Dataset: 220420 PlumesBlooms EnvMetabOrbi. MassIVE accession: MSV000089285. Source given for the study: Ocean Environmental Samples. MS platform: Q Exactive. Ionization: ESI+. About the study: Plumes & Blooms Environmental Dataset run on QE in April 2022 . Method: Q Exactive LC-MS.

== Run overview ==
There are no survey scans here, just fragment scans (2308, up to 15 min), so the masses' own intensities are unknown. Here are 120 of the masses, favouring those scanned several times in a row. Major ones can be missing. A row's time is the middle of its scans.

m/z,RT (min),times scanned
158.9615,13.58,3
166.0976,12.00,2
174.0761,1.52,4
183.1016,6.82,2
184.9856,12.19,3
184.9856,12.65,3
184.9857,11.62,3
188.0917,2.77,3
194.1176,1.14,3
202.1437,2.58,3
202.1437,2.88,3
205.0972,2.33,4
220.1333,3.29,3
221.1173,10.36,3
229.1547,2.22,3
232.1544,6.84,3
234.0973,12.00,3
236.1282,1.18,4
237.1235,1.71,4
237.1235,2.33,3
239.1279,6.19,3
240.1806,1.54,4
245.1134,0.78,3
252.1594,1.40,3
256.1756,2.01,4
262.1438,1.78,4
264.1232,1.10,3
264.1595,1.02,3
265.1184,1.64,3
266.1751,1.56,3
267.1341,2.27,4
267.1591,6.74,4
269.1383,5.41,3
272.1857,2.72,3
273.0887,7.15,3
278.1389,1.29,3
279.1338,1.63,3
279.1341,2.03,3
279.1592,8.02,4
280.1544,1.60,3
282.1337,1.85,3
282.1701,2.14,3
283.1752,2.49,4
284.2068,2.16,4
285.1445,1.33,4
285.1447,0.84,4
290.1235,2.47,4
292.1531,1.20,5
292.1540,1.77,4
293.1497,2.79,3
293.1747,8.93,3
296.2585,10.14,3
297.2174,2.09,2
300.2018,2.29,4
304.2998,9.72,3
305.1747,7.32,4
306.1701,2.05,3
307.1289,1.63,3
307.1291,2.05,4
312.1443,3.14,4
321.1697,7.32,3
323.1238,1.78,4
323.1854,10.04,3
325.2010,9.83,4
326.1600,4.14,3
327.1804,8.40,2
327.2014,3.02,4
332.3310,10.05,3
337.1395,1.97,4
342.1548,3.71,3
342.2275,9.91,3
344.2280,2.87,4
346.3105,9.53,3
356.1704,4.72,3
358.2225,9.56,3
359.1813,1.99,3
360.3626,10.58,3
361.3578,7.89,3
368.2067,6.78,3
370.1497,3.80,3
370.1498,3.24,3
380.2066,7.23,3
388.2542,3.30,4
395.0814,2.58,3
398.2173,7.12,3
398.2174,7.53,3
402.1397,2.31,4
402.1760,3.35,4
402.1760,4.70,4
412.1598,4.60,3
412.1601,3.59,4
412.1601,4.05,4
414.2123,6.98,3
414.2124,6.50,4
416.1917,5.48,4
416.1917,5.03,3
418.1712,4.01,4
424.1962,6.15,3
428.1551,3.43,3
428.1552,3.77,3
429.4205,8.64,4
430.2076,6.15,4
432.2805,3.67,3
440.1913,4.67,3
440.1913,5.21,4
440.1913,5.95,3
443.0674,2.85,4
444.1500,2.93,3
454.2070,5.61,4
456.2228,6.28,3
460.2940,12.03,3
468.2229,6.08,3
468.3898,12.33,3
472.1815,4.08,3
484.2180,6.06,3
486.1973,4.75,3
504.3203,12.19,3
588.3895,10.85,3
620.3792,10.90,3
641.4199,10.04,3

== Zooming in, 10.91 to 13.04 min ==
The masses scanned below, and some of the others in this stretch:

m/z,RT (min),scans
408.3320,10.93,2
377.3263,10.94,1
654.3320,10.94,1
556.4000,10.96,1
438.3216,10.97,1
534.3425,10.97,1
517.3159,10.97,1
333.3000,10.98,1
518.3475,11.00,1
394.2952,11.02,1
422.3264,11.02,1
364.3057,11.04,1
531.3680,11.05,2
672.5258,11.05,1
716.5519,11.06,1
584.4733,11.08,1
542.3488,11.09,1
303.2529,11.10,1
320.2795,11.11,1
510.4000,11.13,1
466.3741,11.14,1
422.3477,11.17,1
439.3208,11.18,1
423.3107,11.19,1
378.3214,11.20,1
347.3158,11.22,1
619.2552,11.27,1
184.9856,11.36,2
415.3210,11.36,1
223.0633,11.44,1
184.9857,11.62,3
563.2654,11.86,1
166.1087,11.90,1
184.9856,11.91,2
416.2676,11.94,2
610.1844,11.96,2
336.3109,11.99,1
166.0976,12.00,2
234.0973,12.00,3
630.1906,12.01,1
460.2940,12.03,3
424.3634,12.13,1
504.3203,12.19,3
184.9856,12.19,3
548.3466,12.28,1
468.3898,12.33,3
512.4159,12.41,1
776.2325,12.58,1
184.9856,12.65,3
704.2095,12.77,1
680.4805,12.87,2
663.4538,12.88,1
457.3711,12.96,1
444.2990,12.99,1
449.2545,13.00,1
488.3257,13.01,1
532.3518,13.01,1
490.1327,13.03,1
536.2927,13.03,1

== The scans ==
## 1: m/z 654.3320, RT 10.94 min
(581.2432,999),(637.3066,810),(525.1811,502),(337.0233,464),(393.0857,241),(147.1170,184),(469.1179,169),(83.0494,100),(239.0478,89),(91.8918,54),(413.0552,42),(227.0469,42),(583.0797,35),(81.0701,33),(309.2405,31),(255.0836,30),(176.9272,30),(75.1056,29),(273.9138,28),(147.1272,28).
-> Tentatively CC(C)(C)c1ccc(OP2(=O)OCC3(CO2)COP(=O)(Oc2ccc(C(C)(C)C)cc2C(C)(C)C)OC3)c(C(C)(C)C)c1 (C33H50O8P2, [M+NH4]+). Likely class: Organic phosphoric acids and derivatives.
Candidates for C33H50O8P2 [M+NH4]+, with the chance of each:
CC(C)(C)c1ccc(OP2(=O)OCC3(CO2)COP(=O)(Oc2ccc(C(C)(C)C)cc2C(C)(C)C)OC3)c(C(C)(C)C)c1: 0.66
not listed: 0.34
Fragment ions:
637.3066 C33H51O8P2+ (NH3 lost)
581.2432 C29H43O8P2+ (C4H11N lost)
525.1811 C25H35O8P2+
469.1179 C21H27O8P2+
413.0552 C17H19O8P2+
393.0857 C15H23O8P2+
337.0233 C11H15O8P2+
239.0478 C11H12O4P+
227.0469 C10H12O4P+
147.1170 C11H15+
83.0494 C5H7O+

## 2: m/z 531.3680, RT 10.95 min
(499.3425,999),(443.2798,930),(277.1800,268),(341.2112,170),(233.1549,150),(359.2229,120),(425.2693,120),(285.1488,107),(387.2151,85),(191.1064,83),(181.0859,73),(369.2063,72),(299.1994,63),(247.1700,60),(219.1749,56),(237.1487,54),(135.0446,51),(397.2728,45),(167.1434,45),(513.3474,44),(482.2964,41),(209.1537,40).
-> Ion C32H51O6+, likely [M+H]+ of C32H50O6; structure open.
Fragment ions:
499.3425 C31H47O5+ (CH4O lost)
443.2798 C27H39O5+ (C5H12O lost)
397.2728 C26H37O3+
359.2229 C22H31O4+
341.2112 C22H29O3+
285.1488 C18H21O3+
277.1800 C17H25O3+
247.1700 C16H23O2+
237.1487 C14H21O3+
219.1749 C15H23O+
209.1537 C13H21O2+
191.1064 C12H15O2+
181.0859 C10H13O3+
167.1434 C11H19O+
135.0446 C8H7O2+

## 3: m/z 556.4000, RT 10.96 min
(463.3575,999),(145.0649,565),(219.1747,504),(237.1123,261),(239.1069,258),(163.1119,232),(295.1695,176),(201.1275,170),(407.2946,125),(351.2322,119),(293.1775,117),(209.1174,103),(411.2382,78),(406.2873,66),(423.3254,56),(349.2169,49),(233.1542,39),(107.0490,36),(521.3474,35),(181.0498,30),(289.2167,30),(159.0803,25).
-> Ion C34H54NO5+, likely [M+NH4]+ of C34H50O5; structure open. Likely class: Benzene and substituted derivatives.
Fragment ions:
463.3575 C32H47O2+ (C2H7NO3 lost)
423.3254 C29H43O2+
407.2946 C28H39O2+
351.2322 C24H31O2+
295.1695 C20H23O2+
293.1775 C20H23NO+•
239.1069 C16H15O2+
237.1123 C13H17O4+
219.1747 C15H23O+
209.1174 C12H17O3+
201.1275 C14H17O+
163.1119 C11H15O+
145.0649 C10H9O+

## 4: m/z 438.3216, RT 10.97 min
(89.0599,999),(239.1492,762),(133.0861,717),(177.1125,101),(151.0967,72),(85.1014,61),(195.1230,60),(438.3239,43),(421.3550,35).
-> By mass alone: 151.0967 C6H15O4+, 133.0861 C6H13O3+, 89.0599 C4H9O2+, 85.1014 C6H13+. Possible markers: 133.0861 (polyethylene glycol unit), 89.0599 (polyethylene glycol unit).

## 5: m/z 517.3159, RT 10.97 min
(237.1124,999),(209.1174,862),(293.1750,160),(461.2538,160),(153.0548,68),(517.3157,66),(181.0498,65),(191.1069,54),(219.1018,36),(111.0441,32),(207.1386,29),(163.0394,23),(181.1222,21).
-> Ion C30H45O7+, likely [M+H]+ of C30H44O7; structure open.
Fragment ions:
517.3157 C30H45O7+ precursor
461.2538 C26H37O7+ (C4H8 lost)
293.1750 C17H25O4+
237.1124 C13H17O4+
209.1174 C12H17O3+
191.1069 C12H15O2+
181.0498 C9H9O4+
153.0548 C8H9O3+

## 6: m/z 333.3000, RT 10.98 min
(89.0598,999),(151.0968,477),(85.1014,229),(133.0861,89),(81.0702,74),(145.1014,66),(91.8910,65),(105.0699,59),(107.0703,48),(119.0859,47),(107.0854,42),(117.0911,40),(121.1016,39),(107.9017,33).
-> [M+H]+ of C19H40O4; a weak lead is 2-[2-(2-tridecoxyethoxy)ethoxy]ethanol, CCCCCCCCCCCCCOCCOCCOCCO or something close to it. Likely class: Organooxygen compounds.
Fragment ions:
151.0968 C6H15O4+
119.0859 C9H11+
107.0854 C8H11+
107.0703 C4H11O3+
105.0699 C8H9+
85.1014 C6H13+
81.0702 C6H9+

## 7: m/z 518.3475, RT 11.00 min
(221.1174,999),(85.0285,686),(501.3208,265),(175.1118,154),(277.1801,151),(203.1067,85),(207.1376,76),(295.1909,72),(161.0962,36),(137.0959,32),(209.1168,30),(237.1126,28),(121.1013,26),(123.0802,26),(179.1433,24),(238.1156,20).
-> Ion C30H48NO6+, likely [M+NH4]+ of C30H44O6; structure open.
Fragment ions:
501.3208 C30H45O6+ (NH3 lost)
295.1909 C17H27O4+
277.1801 C17H25O3+
221.1174 C13H17O3+
207.1376 C13H19O2+
203.1067 C13H15O2+
175.1118 C12H15O+
85.0285 C4H5O2+

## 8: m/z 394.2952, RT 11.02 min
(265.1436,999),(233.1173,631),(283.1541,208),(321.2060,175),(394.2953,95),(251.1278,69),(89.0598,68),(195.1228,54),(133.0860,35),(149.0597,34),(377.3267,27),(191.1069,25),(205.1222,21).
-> Ion formula C23H40NO4+; adduct and structure open. A better scan would help confirm this.
Fragment ions:
394.2953 C23H40NO4+ precursor
321.2060 C19H29O4+ (C4H11N lost)
265.1436 C15H21O4+
251.1278 C14H19O4+

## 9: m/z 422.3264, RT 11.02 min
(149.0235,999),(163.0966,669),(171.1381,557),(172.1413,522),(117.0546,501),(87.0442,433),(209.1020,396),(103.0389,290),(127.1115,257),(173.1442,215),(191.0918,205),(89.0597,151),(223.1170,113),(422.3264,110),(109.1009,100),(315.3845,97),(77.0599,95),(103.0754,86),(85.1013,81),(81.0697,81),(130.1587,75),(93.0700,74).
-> Ion formula probably C25H44NO4+. A better scan would help confirm this.
Fragment ions:
422.3264 C25H44NO4+ precursor
171.1381 C10H19O2+
163.0966 C7H15O4+
149.0235 C8H5O3+
130.1587 C8H20N+
127.1115 C8H15O+
117.0546 C5H9O3+
109.1009 C8H13+
103.0754 C5H11O2+
103.0389 C4H7O3+
93.0700 C7H9+
87.0442 C4H7O2+
85.1013 C6H13+
81.0697 C6H9+
77.0599 C3H9O2+

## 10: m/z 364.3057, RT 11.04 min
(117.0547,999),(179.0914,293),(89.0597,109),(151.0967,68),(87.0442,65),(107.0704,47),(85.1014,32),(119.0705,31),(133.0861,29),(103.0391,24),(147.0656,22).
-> [M+NH4]+ of C19H38O5; a weak lead is methyl 2-[2-(2-dodecoxyethoxy)ethoxy]acetate, CCCCCCCCCCCCOCCOCCOCC(=O)OC or something close to it.
Fragment ions:
179.0914 C7H15O5+
151.0967 C6H15O4+
117.0547 C5H9O3+
107.0704 C4H11O3+
87.0442 C4H7O2+

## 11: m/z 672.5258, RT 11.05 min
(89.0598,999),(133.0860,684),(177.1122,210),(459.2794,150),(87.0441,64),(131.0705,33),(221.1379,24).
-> Ion C34H74NO11+, likely [M+NH4]+ of C34H70O11; structure open. Likely class: Organooxygen compounds.
Candidates for C34H70O11 [M+NH4]+, with the chance of each:
CCCCCCCCCCCCCCOCCOCCOCCOCCOCCOCCOCCOCCOCCOCCO: 0.28
CCCCCCCCCCCCC(C)OCCOCCOCCOCCOCCOCCOCCOCCOCCOCCO (in silico): 0.05
not listed: 0.67
Fragment ions:
459.2794 C20H43O11+
177.1122 C8H17O4+
133.0860 C6H13O3+
89.0598 C4H9O2+
87.0441 C4H7O2+

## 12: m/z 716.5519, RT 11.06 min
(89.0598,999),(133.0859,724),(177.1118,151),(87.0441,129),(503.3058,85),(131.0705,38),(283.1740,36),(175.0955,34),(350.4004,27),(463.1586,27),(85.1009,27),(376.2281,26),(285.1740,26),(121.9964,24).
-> Ion C36H78NO12+, likely [M+NH4]+ of C36H74O12; structure open. Likely class: Organooxygen compounds.
Candidates for C36H74O12 [M+NH4]+, with the chance of each:
CCCCCCCCCCCCCCOCCOCCOCCOCCOCCOCCOCCOCCOCCOCCOCCO: 0.46
not listed: 0.54
Fragment ions:
503.3058 C22H47O12+
177.1118 C8H17O4+
133.0859 C6H13O3+
89.0598 C4H9O2+
87.0441 C4H7O2+

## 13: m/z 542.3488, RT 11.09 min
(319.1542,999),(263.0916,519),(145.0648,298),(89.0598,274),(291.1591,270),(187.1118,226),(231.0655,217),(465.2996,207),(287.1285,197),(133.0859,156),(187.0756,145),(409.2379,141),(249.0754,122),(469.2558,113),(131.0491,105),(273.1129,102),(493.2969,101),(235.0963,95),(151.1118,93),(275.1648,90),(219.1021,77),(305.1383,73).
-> Ion C32H48NO6+, likely [M+NH4]+ of C32H44O6; structure open.
Fragment ions:
465.2996 C30H41O4+ (C2H7NO2 lost)
409.2379 C26H33O4+
319.1542 C18H23O5+
305.1383 C17H21O5+
291.1591 C17H23O4+
287.1285 C17H19O4+
275.1648 C17H23O3+
273.1129 C16H17O4+
263.0916 C14H15O5+
249.0754 C13H13O5+
235.0963 C13H15O4+
231.0655 C13H11O4+
219.1021 C13H15O3+
187.1118 C13H15O+
187.0756 C12H11O2+
151.1118 C10H15O+
145.0648 C10H9O+
131.0491 C9H7O+

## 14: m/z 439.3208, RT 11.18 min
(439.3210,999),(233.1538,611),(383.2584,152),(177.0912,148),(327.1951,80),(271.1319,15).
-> Ion formula C29H43O3+; adduct and structure open.
Fragment ions:
439.3210 C29H43O3+ precursor
383.2584 C25H35O3+ (C4H8 lost)
327.1951 C21H27O3+
233.1538 C15H21O2+
177.0912 C11H13O2+

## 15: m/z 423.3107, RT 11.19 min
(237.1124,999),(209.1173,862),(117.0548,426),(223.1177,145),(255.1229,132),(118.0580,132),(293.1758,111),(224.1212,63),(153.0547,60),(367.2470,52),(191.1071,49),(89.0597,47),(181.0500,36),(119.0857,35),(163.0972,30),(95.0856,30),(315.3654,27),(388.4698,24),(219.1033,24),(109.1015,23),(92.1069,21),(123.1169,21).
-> Ion C25H43O5+, likely [M+H]+ of C25H42O5; structure open.
Fragment ions:
293.1758 C17H25O4+
255.1229 C13H19O5+
237.1124 C13H17O4+
209.1173 C12H17O3+
191.1071 C12H15O2+
153.0547 C8H9O3+
117.0548 C5H9O3+

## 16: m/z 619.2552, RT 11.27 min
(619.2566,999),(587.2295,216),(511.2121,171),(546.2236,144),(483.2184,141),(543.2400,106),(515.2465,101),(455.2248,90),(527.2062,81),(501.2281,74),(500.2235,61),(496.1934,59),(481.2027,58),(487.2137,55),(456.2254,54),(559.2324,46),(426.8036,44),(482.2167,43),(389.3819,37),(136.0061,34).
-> Ion C36H35N4O6+, likely [M+H]+ of C36H34N4O6; structure open. Likely class: Tetrapyrroles and derivatives.
Fragment ions:
619.2566 C36H35N4O6+ precursor
587.2295 C35H31N4O5+ (CH4O lost)
543.2400 C34H31N4O3+ (C2H4O3 lost)
527.2062 C30H29N3O6+•
515.2465 C35H33NO3+•
500.2235 C34H30NO3+
487.2137 C31H27N4O2+
483.2184 C32H27N4O+
481.2027 C32H25N4O+
455.2248 C33H29NO+•

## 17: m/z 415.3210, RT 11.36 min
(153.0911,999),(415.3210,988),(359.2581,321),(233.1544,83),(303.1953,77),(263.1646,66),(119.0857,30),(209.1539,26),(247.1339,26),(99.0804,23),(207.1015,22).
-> Ion formula probably C27H43O3+.
Fragment ions:
415.3210 C27H43O3+ precursor
359.2581 C23H35O3+ (C4H8 lost)
303.1953 C19H27O3+
263.1646 C16H23O3+
233.1544 C15H21O2+
153.0911 C9H13O2+

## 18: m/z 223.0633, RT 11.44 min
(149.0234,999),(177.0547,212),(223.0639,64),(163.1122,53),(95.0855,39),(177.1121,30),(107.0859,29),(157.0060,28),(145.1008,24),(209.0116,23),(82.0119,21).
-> Reads as calcium adduct ion (CaC10H15O3+).

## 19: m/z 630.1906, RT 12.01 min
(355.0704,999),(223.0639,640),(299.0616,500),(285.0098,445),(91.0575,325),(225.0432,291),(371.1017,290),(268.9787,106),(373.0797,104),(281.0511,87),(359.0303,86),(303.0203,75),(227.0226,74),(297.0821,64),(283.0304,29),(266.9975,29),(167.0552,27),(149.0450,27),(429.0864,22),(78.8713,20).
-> Likely siloxane background ion.

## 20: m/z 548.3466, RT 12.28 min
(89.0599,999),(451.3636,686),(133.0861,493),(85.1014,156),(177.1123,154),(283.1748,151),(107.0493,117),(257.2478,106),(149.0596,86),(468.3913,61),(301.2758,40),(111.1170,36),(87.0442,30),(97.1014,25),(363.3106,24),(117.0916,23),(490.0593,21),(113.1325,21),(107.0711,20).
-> Ion C24H54NO10S+, likely [M+NH4]+ of C24H50O10S; structure open. Likely class: Organic sulfuric acids and derivatives.
Fragment ions:
451.3636 C24H51O7+ (H3NO3S lost)
283.1748 C12H27O7+
257.2478 C16H33O2+
177.1123 C8H17O4+
149.0596 C9H9O2+
133.0861 C6H13O3+
107.0493 C7H7O+
89.0599 C4H9O2+
85.1014 C6H13+

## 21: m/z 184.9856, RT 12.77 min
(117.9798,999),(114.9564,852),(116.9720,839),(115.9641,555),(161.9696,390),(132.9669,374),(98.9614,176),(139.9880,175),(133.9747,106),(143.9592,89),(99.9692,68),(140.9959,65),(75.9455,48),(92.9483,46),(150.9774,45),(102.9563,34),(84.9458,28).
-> Likely inorganic or metal-containing ion.

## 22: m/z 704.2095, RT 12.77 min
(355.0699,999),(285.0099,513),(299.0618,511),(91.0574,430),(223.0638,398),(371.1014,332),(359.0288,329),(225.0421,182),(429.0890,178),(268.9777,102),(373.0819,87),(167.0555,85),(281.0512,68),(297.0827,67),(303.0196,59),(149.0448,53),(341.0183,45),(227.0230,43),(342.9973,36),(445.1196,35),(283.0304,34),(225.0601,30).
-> Likely siloxane background ion.

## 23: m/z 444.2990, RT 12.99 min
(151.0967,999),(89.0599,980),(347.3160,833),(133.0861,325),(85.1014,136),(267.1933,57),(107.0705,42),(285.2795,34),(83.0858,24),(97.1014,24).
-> [M+NH4]+ of C20H42O7S; probably 2-[2-(2-tetradecoxyethoxy)ethoxy]ethyl hydrogen sulfate, CCCCCCCCCCCCCCOCCOCCOCCOS(=O)(=O)O or a near isomer. Likely class: Organic sulfuric acids and derivatives.
Fragment ions:
347.3160 C20H43O4+ (H3NO3S lost)
151.0967 C6H15O4+
133.0861 C6H13O3+
107.0705 C4H11O3+
89.0599 C4H9O2+
85.1014 C6H13+

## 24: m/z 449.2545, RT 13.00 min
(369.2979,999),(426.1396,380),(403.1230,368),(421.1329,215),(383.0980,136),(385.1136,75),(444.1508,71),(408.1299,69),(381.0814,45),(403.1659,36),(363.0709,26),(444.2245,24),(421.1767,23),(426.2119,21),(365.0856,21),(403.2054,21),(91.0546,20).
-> Appears at about the same time as scan 23, and the two masses fit one molecule, C20H42O7S, as [M+NH4]+ there and [M+Na]+ here. So this ion is probably C20H42NaO7S+.

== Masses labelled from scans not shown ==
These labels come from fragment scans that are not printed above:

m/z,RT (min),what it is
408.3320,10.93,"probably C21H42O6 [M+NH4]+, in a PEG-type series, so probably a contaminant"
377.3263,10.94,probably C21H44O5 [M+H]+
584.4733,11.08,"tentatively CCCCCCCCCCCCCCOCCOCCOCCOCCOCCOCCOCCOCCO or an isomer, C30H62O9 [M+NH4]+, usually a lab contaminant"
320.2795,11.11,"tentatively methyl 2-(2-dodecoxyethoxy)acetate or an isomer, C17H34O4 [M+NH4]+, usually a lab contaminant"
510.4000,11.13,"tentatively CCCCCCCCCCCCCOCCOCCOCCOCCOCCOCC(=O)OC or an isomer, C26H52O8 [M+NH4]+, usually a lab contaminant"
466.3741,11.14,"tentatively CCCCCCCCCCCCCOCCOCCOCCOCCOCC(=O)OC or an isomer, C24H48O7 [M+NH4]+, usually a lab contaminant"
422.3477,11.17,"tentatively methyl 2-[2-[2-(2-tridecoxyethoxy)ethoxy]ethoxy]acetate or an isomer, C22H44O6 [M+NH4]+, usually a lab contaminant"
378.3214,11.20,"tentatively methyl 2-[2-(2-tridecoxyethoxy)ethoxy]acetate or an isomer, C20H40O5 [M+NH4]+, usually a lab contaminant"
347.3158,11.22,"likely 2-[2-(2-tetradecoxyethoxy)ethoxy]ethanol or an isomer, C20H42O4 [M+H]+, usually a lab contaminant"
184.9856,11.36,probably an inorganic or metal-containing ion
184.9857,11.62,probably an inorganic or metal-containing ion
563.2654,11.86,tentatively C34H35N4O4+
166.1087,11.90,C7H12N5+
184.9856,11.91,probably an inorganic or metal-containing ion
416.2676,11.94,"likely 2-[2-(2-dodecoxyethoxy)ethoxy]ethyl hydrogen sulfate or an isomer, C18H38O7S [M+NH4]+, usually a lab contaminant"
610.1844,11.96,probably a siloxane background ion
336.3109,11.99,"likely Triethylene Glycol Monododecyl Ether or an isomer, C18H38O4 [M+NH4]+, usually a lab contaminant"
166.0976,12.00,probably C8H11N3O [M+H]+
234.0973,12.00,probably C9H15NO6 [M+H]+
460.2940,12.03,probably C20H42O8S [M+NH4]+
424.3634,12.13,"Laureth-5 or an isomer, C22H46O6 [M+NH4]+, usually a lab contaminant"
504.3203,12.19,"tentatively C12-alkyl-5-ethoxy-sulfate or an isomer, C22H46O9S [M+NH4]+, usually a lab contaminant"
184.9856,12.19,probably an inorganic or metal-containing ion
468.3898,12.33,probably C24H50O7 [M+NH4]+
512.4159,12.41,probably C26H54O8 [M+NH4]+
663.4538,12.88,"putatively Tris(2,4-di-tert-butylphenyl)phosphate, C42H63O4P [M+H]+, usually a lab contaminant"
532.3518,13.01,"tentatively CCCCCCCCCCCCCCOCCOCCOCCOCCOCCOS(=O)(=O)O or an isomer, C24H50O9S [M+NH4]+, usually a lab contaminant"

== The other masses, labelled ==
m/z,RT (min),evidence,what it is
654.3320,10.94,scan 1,"tentatively CC(C)(C)c1ccc(OP2(=O)OCC3(CO2)COP(=O)(Oc2ccc(C(C)(C)C)cc2C(C)(C)C)OC3)c(C(C)(C)C)c1, C33H50O8P2 [M+NH4]+, usually a lab contaminant"
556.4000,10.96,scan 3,probably C34H50O5 [M+NH4]+
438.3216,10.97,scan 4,unassigned
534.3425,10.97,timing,probably [M+NH4]+ of the molecule that gives 517.3159 (C30H44O7)
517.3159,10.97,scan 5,probably C30H44O7 [M+H]+
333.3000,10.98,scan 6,"tentatively 2-[2-(2-tridecoxyethoxy)ethoxy]ethanol or an isomer, C19H40O4 [M+H]+, usually a lab contaminant"
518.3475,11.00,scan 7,probably C30H44O6 [M+NH4]+
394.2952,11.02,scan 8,probably C23H40NO4+
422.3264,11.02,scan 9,tentatively C25H44NO4+
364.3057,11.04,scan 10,"tentatively methyl 2-[2-(2-dodecoxyethoxy)ethoxy]acetate or an isomer, C19H38O5 [M+NH4]+, usually a lab contaminant"
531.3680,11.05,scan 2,probably C32H50O6 [M+H]+
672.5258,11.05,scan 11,probably C34H70O11 [M+NH4]+
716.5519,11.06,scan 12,probably C36H74O12 [M+NH4]+
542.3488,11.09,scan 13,probably C32H44O6 [M+NH4]+
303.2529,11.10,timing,"probably [M+H]+ of the molecule that gives 320.2795 (tentatively methyl 2-(2-dodecoxyethoxy)acetate or an isomer), usually a lab contaminant"
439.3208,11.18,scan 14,C29H43O3+
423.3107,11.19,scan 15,probably C25H42O5 [M+H]+
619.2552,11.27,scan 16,probably C36H34N4O6 [M+H]+
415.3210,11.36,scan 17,tentatively C27H43O3+
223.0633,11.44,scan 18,probably a calcium adduct ion
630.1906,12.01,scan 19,probably a siloxane background ion
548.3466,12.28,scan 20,probably C24H50O10S [M+NH4]+
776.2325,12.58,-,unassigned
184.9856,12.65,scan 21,probably an inorganic or metal-containing ion
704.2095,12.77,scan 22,probably a siloxane background ion
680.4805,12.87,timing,"probably [M+NH4]+ of the molecule that gives 663.4538 (putatively Tris(2,4-di-tert-butylphenyl)phosphate), usually a lab contaminant"
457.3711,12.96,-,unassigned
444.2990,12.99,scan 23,"likely 2-[2-(2-tetradecoxyethoxy)ethoxy]ethyl hydrogen sulfate or an isomer, C20H42O7S [M+NH4]+, usually a lab contaminant"
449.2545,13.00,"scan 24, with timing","probably [M+Na]+ of the molecule that gives 444.2990 (C20H42O7S), usually a lab contaminant"
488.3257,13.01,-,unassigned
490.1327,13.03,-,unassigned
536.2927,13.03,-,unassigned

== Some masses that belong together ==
- At 10.97 min, 2 masses probably come from one molecule, C30H44O7: 517.3159 [M+H]+ and 534.3425 [M+NH4]+.
- At 11.11 min, 2 masses probably come from one molecule, tentatively methyl 2-(2-dodecoxyethoxy)acetate or an isomer (C17H34O4), usually a lab contaminant: 320.2795 [M+NH4]+ and 303.2529 [M+H]+.
- At 12.88 min, 2 masses probably come from one molecule, putatively Tris(2,4-di-tert-butylphenyl)phosphate (C42H63O4P), usually a lab contaminant: 663.4538 [M+H]+ and 680.4805 [M+NH4]+.
- At 12.99 min, 2 masses probably come from one molecule, likely 2-[2-(2-tetradecoxyethoxy)ethoxy]ethyl hydrogen sulfate or an isomer (C20H42O7S), usually a lab contaminant: 444.2990 [M+NH4]+ and 449.2545 [M+Na]+.